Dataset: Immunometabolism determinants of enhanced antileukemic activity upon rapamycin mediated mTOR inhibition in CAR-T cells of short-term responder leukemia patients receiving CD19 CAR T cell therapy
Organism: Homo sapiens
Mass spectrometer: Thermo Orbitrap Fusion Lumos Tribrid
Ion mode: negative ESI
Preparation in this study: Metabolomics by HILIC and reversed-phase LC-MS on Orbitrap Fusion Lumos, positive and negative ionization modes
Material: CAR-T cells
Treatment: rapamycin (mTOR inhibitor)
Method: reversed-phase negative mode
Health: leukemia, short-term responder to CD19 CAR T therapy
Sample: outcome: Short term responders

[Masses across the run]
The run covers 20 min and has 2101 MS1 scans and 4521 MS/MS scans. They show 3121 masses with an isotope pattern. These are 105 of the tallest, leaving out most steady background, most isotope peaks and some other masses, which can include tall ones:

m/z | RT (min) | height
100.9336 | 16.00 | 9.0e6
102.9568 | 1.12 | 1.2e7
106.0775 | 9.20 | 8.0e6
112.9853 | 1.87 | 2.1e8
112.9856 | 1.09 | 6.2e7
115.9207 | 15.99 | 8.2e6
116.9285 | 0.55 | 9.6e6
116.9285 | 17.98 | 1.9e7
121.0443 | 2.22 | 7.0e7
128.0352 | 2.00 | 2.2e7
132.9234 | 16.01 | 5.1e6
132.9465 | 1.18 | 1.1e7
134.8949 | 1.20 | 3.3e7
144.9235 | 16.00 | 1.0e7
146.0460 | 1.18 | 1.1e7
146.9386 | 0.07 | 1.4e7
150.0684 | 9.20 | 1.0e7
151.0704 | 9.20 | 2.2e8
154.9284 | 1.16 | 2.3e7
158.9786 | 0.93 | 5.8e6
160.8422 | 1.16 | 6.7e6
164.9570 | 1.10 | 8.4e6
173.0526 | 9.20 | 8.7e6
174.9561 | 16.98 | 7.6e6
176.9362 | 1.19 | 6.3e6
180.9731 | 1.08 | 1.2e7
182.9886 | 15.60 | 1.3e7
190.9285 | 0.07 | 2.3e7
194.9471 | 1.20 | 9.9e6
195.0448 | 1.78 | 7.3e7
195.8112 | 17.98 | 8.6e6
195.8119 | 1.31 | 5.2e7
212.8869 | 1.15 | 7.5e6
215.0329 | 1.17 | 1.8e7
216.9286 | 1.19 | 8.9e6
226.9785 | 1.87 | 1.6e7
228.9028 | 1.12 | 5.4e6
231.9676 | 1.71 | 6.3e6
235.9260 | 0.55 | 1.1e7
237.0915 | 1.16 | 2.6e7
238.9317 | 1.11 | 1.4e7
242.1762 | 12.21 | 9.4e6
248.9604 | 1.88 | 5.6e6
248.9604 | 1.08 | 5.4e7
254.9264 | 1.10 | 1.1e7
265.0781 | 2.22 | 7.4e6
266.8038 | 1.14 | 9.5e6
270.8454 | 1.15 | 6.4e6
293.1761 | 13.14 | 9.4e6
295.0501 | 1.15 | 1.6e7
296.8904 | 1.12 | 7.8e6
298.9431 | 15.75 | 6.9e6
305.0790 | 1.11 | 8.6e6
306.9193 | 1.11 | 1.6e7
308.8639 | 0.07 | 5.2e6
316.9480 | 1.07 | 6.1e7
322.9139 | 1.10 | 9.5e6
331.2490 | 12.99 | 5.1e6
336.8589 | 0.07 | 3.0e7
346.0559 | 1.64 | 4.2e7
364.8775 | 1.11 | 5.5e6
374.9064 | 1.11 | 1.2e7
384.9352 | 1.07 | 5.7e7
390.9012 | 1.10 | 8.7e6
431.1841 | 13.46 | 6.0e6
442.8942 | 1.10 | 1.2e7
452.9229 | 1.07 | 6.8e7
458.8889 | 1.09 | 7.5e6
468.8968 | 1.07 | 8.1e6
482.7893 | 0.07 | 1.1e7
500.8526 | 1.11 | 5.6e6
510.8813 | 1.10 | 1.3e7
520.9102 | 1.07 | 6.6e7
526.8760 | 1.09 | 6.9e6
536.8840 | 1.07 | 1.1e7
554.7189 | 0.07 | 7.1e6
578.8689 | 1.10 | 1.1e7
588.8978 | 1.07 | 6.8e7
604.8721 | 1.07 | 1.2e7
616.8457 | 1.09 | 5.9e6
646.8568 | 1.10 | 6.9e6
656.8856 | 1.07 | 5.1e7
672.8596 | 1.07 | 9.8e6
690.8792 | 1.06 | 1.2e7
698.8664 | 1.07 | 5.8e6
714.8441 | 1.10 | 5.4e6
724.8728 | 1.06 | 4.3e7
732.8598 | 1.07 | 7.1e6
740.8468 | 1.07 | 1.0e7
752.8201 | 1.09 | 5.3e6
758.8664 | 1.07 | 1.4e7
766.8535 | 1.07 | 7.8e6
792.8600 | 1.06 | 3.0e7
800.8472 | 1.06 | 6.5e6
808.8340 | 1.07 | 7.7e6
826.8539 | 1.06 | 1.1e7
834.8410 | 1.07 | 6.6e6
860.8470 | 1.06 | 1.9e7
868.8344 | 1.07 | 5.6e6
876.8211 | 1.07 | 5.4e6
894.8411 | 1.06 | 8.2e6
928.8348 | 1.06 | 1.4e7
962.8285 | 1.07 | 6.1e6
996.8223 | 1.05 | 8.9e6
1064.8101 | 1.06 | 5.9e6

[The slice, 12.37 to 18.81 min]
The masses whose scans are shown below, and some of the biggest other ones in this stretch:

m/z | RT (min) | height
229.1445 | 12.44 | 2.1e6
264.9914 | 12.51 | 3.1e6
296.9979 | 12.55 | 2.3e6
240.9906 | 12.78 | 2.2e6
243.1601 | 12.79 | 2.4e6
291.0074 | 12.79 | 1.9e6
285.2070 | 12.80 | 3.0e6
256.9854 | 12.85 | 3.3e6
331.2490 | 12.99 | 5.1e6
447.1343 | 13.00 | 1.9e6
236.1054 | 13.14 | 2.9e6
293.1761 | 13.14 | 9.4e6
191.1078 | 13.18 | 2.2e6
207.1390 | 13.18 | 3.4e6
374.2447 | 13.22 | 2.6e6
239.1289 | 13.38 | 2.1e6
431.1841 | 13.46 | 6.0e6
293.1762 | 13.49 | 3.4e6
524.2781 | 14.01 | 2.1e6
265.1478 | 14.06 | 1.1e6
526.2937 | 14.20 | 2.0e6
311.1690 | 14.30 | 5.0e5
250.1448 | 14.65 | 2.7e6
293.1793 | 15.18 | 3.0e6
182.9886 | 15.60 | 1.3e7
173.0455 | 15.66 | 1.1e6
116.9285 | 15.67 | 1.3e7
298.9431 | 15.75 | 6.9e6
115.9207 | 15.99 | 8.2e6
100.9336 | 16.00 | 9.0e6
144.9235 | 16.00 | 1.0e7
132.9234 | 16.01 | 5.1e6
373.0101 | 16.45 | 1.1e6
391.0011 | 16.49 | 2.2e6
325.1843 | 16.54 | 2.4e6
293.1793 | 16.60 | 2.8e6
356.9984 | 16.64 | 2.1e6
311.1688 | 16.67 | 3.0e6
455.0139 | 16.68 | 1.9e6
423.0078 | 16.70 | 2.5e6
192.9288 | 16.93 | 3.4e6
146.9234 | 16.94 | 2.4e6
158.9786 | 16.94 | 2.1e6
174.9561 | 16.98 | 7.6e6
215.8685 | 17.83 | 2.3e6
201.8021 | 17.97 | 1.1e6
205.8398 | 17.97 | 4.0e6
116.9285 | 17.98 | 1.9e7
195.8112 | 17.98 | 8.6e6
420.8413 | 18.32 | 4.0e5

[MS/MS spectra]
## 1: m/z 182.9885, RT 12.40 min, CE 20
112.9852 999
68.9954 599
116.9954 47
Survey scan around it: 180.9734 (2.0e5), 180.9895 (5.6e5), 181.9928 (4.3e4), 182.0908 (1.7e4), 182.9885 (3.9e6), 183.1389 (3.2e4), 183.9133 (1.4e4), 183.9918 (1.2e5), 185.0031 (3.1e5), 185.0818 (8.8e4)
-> Composition C3HF6O2-; not identified further.
Fragment ions:
68.9954 CF3-
112.9852 C2F3O2-

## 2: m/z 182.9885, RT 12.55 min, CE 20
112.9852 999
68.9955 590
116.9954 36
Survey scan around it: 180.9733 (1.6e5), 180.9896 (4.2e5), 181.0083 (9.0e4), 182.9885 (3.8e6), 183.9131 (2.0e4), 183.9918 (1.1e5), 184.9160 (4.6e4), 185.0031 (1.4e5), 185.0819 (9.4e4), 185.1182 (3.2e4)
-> Composition C3HF6O2-; not identified further.
Fragment ions:
68.9955 CF3-
112.9852 C2F3O2-

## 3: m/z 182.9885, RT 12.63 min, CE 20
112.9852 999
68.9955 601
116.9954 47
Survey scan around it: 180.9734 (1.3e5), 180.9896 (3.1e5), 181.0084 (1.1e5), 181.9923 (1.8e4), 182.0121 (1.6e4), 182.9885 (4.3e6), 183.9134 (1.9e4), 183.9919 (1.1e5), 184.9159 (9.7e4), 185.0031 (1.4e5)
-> Composition C3HF6O2-; not identified further.
Fragment ions:
68.9955 CF3-
112.9852 C2F3O2-

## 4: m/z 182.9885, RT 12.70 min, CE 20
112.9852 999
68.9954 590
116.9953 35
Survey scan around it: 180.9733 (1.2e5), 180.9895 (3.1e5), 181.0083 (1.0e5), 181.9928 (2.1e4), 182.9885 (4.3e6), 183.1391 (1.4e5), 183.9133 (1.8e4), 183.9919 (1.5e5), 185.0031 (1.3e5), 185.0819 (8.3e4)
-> Composition C3HF6O2-; not identified further.
Fragment ions:
68.9954 CF3-
112.9852 C2F3O2-

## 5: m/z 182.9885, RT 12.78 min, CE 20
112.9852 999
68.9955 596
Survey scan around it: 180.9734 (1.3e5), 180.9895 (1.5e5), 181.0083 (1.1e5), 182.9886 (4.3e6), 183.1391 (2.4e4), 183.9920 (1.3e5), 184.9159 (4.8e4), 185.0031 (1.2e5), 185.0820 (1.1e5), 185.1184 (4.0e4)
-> Composition C3HF6O2-; not identified further.
Fragment ions:
68.9955 CF3-
112.9852 C2F3O2-

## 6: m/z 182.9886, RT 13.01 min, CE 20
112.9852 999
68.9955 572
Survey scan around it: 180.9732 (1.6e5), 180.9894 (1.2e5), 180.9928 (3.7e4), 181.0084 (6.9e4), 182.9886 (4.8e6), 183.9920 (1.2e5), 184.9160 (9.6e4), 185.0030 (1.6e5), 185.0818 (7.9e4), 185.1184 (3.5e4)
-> Composition C3HF6O2-; not identified further.
Fragment ions:
68.9955 CF3-
112.9852 C2F3O2-

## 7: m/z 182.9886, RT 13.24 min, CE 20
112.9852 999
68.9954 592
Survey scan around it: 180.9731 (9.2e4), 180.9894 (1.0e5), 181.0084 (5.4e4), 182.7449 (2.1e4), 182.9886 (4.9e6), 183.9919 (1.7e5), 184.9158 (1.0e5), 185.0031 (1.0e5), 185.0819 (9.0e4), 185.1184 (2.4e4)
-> Composition C3HF6O2-; not identified further.
Fragment ions:
68.9954 CF3-
112.9852 C2F3O2-

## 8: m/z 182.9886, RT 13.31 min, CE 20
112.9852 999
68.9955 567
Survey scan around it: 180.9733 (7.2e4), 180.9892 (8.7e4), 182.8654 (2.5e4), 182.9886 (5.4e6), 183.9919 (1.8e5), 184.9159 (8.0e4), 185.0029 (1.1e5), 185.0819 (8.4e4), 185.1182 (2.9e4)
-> Composition C3HF6O2-; not identified further.
Fragment ions:
68.9955 CF3-
112.9852 C2F3O2-

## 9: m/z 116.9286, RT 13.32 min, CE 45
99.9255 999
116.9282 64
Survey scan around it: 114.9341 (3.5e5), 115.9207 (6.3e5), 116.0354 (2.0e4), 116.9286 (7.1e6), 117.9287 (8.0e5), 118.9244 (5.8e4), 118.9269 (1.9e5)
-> Reads as inorganic or metal-containing ion. This scan alone may not settle the call.

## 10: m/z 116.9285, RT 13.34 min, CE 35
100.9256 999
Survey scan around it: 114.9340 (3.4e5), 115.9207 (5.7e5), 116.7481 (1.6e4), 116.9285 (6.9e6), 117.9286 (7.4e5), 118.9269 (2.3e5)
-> Reads as inorganic or metal-containing ion.

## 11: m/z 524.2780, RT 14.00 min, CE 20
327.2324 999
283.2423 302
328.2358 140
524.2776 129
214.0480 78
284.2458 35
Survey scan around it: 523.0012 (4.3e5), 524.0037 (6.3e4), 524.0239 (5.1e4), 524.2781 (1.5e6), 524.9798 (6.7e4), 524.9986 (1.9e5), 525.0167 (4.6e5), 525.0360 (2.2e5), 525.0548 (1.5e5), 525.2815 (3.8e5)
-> Lipid: LPE 22:6 (C27H44NO7P, [M-H]-).
Fragment ions:
214.0480 C5H13NO6P-
283.2423 C21H31-
327.2324 C22H31O2-
524.2776 C27H43NO7P- (precursor)

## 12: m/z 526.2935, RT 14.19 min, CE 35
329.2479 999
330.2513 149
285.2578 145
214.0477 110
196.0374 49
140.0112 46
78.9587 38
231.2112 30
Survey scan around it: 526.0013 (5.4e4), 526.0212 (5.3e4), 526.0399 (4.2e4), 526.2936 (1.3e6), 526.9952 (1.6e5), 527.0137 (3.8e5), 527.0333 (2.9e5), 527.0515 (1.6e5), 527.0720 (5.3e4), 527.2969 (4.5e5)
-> Lipid: LPE 22:5 (C27H46NO7P, [M-H]-). The chain is known only by its carbons and double bonds.
Fragment ions:
140.0112 C2H7NO4P-
196.0374 C5H11NO5P-
214.0477 C5H13NO6P-
285.2578 C21H33-
329.2479 C22H33O2-

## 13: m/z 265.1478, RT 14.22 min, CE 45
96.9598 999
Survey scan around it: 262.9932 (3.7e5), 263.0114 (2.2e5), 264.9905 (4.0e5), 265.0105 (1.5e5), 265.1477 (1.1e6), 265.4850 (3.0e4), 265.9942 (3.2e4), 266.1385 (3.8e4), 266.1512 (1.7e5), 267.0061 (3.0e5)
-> Dodecyl sulfate, CCCCCCCCCCCCOS(=O)(=O)O or a close isomer (C12H26O4S, [M-H]-). Likely class: Organic sulfuric acids and derivatives.
Fragment ions:
96.9598 HO4S-

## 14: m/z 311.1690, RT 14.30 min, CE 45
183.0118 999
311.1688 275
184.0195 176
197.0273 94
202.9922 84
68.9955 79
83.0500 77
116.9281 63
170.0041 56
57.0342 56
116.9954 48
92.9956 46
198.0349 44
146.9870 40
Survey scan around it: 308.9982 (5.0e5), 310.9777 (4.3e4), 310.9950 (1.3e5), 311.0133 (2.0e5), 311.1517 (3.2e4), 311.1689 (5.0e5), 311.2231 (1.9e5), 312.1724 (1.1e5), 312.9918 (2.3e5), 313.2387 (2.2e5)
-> Likely formula C17H28O3S ([M-H]-, ion C17H27O3S-). Likely class: Benzene and substituted derivatives.
Fragment ions:
57.0342 C3H5O-
83.0500 C5H7O-
183.0118 C8H7O3S-
184.0195 C8H8O3S-•
197.0273 C9H9O3S-
311.1688 C17H27O3S- (precursor)
Structure candidates for C17H28O3S [M-H]-, most likely first:
4-undecan-3-ylbenzenesulfonic acid, CCCCCCCCC(CC)c1ccc(S(=O)(=O)O)cc1 13%
4-undecan-6-ylbenzenesulfonic acid, CCCCCC(CCCCC)c1ccc(S(=O)(=O)O)cc1 11%
C11-LAS, CCCCCCC(CCCC)c1ccc(S(=O)(=O)O)cc1 7%
4-undecan-2-ylbenzenesulfonic acid, CCCCCCCCCC(C)c1ccc(S(=O)(=O)O)cc1 7%
other 62%

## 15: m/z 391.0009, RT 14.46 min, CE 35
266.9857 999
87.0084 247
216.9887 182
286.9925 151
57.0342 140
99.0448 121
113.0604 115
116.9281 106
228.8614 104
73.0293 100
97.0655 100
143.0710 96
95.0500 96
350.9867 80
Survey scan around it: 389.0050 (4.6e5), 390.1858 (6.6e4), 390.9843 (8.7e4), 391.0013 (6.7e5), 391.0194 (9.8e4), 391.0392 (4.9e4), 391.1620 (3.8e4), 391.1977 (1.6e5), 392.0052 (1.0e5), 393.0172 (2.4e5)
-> No confident formula. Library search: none.

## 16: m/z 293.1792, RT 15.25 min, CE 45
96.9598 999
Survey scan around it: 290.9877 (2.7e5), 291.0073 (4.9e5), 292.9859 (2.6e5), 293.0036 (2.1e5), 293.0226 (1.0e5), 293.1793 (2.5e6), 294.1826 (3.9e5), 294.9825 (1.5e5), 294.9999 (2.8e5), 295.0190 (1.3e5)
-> [M-H]- of C14H30O4S; a weak lead is sodium-tetradecyl-sulfate, CCCCC(CC)CCC(CC(C)C)OS(=O)(=O)O or something close to it. Likely class: Organic sulfuric acids and derivatives.
Fragment ions:
96.9598 HO4S-
Structure candidates for C14H30O4S [M-H]-, most likely first:
sodium-tetradecyl-sulfate, CCCCC(CC)CCC(CC(C)C)OS(=O)(=O)O 41%
Myristyl sulfate, CCCCCCCCCCCCCCOS(=O)(=O)O 10%
7-methyltridecyl hydrogen sulfate, CCCCCCC(C)CCCCCCOS(=O)(=O)O 3%
other 46%

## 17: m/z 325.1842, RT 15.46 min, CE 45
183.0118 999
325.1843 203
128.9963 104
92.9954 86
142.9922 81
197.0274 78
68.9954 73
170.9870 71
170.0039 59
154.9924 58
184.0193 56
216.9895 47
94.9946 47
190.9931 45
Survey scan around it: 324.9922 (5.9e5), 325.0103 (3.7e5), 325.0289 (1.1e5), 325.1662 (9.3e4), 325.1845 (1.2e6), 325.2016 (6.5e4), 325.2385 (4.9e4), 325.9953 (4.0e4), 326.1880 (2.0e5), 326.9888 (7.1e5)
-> Likely formula C18H30O3S ([M-H]-, ion C18H29O3S-).
Fragment ions:
183.0118 C8H7O3S-
197.0274 C9H9O3S-
325.1843 C18H29O3S- (precursor)
Structure candidates for C18H30O3S [M-H]-, most likely first:
Dodecylbenzenesulfonic acid, CCCCCCCCCCCCc1ccc(S(=O)(=O)O)cc1 29%
4-dodecan-3-ylbenzenesulfonic acid, CCCCCCCCCC(CC)c1ccc(S(=O)(=O)O)cc1 17%
2-dodecylbenzenesulfonic acid, CCCCCCCCCCCCc1ccccc1S(=O)(=O)O 6%
3-dodecylbenzenesulfonic acid, CCCCCCCCCCCCc1cccc(S(=O)(=O)O)c1 3%
other 45%

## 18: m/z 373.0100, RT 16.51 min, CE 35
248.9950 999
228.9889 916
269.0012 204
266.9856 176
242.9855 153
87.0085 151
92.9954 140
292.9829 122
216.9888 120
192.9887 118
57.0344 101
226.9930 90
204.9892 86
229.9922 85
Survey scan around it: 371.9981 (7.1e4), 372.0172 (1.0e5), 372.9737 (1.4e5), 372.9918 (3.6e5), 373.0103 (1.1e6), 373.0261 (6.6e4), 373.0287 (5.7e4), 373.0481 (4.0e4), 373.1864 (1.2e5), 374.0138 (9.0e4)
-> No confident formula. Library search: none.

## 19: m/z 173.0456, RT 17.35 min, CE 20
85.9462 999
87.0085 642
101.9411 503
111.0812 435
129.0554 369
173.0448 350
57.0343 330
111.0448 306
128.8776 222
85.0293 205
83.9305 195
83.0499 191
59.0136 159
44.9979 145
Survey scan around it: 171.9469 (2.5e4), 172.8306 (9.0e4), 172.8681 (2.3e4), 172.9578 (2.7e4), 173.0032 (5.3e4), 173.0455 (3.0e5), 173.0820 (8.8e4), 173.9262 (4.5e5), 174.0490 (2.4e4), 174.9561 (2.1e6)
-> Composition C7H9O5-; not identified further. This scan alone may not settle the call. The spectrum may be mixed.

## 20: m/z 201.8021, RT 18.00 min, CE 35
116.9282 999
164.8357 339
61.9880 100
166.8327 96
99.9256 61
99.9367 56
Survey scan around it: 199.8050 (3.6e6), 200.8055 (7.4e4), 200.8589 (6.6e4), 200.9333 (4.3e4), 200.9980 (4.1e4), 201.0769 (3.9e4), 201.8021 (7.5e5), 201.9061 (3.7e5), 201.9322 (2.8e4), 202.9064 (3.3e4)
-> Reads as inorganic or metal-containing ion.

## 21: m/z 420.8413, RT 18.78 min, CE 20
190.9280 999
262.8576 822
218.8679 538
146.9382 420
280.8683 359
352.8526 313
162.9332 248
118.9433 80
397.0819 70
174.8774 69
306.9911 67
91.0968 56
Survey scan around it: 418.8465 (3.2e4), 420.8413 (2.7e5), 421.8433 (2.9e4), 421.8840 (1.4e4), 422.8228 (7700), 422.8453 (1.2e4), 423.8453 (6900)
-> Reads as inorganic or metal-containing ion.

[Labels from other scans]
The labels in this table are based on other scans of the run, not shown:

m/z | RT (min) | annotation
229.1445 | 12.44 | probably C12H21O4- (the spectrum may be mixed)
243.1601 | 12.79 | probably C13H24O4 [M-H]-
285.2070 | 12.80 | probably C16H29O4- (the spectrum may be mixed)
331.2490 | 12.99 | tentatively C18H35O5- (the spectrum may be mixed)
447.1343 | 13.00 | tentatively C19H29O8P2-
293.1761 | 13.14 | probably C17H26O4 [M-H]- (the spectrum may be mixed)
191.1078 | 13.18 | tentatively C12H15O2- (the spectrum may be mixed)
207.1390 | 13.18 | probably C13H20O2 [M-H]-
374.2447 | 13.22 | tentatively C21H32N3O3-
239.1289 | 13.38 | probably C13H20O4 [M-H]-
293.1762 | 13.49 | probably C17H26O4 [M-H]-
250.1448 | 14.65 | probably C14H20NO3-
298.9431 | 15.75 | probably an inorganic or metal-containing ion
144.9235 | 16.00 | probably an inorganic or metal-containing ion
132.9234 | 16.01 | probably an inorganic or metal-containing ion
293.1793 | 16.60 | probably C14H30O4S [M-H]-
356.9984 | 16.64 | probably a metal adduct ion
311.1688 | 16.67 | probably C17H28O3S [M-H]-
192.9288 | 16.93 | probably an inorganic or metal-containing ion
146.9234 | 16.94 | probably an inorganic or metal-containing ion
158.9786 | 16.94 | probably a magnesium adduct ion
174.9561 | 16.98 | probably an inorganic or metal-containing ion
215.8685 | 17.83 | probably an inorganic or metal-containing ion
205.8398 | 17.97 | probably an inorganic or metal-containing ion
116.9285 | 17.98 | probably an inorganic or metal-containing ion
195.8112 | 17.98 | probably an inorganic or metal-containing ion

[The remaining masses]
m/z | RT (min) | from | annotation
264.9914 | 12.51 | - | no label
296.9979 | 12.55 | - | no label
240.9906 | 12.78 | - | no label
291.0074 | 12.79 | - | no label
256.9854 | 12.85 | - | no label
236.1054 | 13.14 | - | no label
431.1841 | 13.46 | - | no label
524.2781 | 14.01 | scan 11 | LPE 22:6, C27H44NO7P [M-H]-
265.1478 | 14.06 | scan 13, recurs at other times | Dodecyl sulfate or an isomer, C12H26O4S [M-H]-, usually a lab contaminant (perhaps background, or a peak's tail)
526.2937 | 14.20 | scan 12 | LPE 22:5, C27H46NO7P [M-H]-
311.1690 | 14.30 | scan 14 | probably C17H28O3S [M-H]-
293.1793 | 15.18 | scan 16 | tentatively sodium-tetradecyl-sulfate or an isomer, C14H30O4S [M-H]-, usually a lab contaminant
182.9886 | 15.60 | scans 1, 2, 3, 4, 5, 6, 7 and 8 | C3HF6O2-
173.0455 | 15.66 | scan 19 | probably C7H9O5- (the spectrum may be mixed)
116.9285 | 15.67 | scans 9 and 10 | probably an inorganic or metal-containing ion
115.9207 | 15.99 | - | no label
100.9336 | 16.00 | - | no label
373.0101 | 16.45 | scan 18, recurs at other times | no label (perhaps background, or a peak's tail)
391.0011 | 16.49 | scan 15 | no label
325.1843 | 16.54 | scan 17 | probably C18H30O3S [M-H]-
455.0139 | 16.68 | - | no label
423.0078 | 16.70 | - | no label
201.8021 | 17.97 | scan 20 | probably an inorganic or metal-containing ion
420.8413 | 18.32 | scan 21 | probably an inorganic or metal-containing ion